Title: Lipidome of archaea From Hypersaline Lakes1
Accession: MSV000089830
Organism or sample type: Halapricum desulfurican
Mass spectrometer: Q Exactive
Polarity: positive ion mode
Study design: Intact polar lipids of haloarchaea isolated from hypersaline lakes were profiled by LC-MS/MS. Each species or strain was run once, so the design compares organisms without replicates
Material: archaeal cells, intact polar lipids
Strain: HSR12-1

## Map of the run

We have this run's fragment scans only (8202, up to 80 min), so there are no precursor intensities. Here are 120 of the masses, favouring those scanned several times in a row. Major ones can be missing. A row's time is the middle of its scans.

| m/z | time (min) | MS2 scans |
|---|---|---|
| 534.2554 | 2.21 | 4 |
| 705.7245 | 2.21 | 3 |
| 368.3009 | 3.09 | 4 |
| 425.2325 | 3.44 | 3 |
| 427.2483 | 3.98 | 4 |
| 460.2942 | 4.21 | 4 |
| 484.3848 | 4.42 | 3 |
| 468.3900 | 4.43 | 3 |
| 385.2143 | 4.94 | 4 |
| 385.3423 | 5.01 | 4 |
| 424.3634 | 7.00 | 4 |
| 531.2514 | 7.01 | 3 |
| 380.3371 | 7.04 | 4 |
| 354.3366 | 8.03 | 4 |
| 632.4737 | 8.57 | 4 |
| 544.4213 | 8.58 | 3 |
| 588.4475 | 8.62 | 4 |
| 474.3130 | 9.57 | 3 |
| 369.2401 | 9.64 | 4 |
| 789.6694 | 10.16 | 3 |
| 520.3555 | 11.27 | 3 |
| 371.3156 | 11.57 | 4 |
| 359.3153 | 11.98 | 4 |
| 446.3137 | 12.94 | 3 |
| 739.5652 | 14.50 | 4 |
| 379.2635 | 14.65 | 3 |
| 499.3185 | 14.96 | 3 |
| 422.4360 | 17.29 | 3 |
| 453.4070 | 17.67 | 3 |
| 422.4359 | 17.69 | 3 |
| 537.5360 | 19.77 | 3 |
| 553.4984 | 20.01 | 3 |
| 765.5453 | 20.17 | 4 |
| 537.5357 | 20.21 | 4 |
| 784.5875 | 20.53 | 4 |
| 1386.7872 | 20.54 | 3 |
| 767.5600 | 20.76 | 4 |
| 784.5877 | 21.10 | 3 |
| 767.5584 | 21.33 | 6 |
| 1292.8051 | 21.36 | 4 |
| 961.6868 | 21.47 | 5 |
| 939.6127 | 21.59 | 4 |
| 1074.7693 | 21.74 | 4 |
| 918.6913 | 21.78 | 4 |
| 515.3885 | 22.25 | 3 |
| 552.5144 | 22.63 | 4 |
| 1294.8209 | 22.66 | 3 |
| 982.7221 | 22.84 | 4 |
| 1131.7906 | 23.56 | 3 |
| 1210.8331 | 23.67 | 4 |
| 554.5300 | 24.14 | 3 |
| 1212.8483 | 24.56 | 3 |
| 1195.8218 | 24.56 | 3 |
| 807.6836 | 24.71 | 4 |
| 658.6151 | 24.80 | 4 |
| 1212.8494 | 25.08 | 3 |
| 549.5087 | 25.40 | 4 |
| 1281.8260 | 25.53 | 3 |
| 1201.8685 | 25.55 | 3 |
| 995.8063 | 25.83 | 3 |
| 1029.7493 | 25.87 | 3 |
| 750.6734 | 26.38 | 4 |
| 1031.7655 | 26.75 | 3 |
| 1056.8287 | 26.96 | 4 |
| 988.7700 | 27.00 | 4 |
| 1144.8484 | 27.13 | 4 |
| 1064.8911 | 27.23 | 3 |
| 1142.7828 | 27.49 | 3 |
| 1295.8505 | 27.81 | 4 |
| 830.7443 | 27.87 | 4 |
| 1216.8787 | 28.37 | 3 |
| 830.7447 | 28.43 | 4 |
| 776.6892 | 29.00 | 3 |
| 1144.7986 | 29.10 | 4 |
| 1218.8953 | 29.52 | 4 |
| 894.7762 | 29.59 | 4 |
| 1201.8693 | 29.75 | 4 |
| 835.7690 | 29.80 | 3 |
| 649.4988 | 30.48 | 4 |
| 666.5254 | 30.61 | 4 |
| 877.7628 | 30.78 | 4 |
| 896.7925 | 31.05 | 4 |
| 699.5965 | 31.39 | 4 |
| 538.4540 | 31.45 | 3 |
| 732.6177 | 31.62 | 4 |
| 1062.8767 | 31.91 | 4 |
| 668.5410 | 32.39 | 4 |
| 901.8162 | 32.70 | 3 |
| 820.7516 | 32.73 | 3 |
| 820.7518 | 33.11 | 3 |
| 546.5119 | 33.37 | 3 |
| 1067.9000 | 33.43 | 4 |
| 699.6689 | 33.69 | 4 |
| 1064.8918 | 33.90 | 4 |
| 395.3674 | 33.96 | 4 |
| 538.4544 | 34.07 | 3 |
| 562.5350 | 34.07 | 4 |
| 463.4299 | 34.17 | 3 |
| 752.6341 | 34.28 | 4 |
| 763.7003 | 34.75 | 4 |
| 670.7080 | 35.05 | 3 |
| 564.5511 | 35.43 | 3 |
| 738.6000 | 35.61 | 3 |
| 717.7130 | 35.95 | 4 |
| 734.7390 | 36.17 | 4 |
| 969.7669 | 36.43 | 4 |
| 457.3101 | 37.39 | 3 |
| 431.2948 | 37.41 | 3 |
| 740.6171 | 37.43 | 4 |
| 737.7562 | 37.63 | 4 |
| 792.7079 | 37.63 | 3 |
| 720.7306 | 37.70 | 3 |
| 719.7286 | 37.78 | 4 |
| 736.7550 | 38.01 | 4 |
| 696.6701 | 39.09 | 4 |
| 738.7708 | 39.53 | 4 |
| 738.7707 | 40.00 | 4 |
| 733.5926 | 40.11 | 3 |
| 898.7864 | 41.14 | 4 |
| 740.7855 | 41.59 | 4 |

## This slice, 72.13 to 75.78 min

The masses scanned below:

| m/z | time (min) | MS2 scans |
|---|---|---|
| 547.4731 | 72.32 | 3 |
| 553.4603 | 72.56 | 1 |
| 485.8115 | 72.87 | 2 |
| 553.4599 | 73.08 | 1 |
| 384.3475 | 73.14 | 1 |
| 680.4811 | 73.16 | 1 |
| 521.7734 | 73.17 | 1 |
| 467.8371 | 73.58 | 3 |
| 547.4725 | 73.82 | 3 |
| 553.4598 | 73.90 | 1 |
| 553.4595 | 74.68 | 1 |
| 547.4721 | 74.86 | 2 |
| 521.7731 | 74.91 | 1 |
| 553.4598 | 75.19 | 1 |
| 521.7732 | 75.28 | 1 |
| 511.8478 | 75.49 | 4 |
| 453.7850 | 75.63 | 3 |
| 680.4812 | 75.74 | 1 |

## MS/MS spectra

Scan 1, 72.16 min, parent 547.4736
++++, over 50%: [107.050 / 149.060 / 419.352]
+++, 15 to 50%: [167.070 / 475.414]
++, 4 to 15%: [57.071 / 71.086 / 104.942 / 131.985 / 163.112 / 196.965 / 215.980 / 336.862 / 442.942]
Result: Fragments with one fitting formula: 107.050 C7H7O+, 71.086 C5H11+, 57.071 C4H9+.

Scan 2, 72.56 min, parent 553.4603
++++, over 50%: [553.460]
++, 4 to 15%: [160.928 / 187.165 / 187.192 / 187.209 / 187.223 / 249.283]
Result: The ion is C35H62NaO3+. Another ion of the same compound would help confirm this.

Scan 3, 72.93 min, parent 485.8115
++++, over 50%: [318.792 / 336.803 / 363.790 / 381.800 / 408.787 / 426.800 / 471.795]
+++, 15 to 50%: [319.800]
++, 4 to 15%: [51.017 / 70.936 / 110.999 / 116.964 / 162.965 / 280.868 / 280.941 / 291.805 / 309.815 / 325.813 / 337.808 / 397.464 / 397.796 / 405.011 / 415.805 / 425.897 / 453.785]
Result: Reads as inorganic or metal-containing ion. Confidence 0.80.

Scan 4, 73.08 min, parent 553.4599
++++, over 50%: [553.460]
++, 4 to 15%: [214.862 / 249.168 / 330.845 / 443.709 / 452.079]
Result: The ion is C35H62NaO3+. Another ion of the same compound would help confirm this.

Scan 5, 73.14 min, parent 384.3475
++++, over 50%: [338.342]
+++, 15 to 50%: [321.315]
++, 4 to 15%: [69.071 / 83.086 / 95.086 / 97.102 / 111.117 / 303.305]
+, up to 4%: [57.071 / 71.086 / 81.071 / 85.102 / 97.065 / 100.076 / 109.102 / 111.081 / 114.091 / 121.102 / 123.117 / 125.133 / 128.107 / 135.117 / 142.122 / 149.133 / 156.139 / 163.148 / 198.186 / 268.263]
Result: The ion is C23H46NO3+.

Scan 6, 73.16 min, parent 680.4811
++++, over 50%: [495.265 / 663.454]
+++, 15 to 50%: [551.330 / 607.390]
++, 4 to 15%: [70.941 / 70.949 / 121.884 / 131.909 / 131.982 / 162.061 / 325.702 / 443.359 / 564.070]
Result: The ion is C42H67NO4P+. Another ion of the same compound would help confirm this.

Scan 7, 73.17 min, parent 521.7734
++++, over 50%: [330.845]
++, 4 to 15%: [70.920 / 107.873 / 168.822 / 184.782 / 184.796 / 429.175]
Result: Reads as inorganic or metal-containing ion. Confidence 0.65.

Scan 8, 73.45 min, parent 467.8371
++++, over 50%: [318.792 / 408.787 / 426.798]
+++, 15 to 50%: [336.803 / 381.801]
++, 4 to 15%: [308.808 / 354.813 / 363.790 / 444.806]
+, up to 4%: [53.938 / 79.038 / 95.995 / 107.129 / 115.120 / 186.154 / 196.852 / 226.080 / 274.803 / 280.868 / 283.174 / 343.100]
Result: Reads as inorganic or metal-containing ion. Confidence 0.80.

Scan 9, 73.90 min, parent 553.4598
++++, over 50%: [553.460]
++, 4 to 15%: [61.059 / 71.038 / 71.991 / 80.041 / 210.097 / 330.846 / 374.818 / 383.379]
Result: The ion is C35H62NaO3+. Another ion of the same compound would help confirm this.

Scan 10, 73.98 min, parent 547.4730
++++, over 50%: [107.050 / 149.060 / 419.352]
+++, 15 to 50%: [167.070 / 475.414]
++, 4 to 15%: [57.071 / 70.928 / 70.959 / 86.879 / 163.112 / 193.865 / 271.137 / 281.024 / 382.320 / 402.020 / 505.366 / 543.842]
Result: Best ion formula, uncertain: C35H63O4+. This spectrum alone may not be enough to confirm it. Confidence 0.78.
Peak formulas, by exact mass:
  57.071 = C4H9+
  107.050 = C7H7O+
  149.060 = C9H9O2+
  163.112 = C11H15O+
  167.070 = C9H11O3+

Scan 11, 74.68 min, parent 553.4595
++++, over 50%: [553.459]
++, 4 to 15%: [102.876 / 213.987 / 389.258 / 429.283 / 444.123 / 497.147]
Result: The ion is C35H62NaO3+. Another ion of the same compound would help confirm this.

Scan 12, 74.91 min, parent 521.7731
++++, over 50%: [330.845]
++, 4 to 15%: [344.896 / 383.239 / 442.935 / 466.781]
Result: Reads as inorganic or metal-containing ion. Confidence 0.65.

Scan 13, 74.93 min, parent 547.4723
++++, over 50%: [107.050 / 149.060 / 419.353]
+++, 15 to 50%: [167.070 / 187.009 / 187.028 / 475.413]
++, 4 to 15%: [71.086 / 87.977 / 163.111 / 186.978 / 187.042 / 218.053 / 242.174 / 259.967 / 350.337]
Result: Best ion formula, uncertain: C35H63O4+. This spectrum alone may not be enough to confirm it. Confidence 0.66.
Peak formulas, by exact mass:
  71.086 = C5H11+
  107.050 = C7H7O+
  149.060 = C9H9O2+
  167.070 = C9H11O3+
  419.353 = C27H47O3+

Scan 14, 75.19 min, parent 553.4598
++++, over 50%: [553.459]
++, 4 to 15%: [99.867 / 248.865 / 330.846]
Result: The ion is C35H62NaO3+. Another ion of the same compound would help confirm this.

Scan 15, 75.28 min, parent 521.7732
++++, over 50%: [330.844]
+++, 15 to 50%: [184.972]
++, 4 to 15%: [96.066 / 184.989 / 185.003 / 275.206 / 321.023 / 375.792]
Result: Reads as inorganic or metal-containing ion. Confidence 0.65.

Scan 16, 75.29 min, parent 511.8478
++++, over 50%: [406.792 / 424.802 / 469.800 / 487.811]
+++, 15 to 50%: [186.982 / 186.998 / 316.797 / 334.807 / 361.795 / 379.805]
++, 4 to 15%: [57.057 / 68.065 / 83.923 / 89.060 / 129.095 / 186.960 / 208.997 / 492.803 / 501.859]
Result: Reads as inorganic or metal-containing ion. Confidence 0.80.

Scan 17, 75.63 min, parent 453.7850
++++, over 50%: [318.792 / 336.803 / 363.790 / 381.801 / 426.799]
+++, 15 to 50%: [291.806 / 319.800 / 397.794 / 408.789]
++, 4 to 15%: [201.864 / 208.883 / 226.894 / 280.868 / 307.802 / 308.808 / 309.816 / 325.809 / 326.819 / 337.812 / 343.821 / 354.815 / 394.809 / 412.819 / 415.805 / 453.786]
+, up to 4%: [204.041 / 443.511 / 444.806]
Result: Reads as inorganic or metal-containing ion. Confidence 0.80.

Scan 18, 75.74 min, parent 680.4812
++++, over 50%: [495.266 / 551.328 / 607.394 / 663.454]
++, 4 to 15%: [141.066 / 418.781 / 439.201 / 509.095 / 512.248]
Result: The ion is C42H67NO4P+.

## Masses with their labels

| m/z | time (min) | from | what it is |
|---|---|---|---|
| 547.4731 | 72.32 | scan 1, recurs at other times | unassigned (perhaps background, or a peak's tail) |
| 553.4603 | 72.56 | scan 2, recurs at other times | probably C35H62NaO3+ (perhaps background, or a peak's tail) |
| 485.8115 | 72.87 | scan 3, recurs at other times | probably an inorganic or metal-containing ion (perhaps background, or a peak's tail) |
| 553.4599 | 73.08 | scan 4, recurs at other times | probably C35H62NaO3+ (perhaps background, or a peak's tail) |
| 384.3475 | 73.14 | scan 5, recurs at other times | probably C23H46NO3+ (perhaps background, or a peak's tail) |
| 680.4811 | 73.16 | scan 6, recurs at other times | probably C42H67NO4P+ (perhaps background, or a peak's tail) |
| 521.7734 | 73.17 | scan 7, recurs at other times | probably an inorganic or metal-containing ion (perhaps background, or a peak's tail) |
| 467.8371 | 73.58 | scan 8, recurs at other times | probably an inorganic or metal-containing ion (perhaps background, or a peak's tail) |
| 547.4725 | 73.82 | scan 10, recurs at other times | tentatively C35H63O4+ (perhaps background, or a peak's tail) |
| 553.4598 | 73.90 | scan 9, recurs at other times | probably C35H62NaO3+ (perhaps background, or a peak's tail) |
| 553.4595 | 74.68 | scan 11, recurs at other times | probably C35H62NaO3+ (perhaps background, or a peak's tail) |
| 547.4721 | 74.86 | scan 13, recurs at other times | tentatively C35H63O4+ (perhaps background, or a peak's tail) |
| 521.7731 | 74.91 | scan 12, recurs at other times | probably an inorganic or metal-containing ion (perhaps background, or a peak's tail) |
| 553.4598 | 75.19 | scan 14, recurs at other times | probably C35H62NaO3+ (perhaps background, or a peak's tail) |
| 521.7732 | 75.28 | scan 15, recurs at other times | probably an inorganic or metal-containing ion (perhaps background, or a peak's tail) |
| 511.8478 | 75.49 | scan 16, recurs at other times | probably an inorganic or metal-containing ion (perhaps background, or a peak's tail) |
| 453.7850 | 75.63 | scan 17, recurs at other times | probably an inorganic or metal-containing ion (perhaps background, or a peak's tail) |
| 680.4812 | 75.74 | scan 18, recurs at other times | probably C42H67NO4P+ (perhaps background, or a peak's tail) |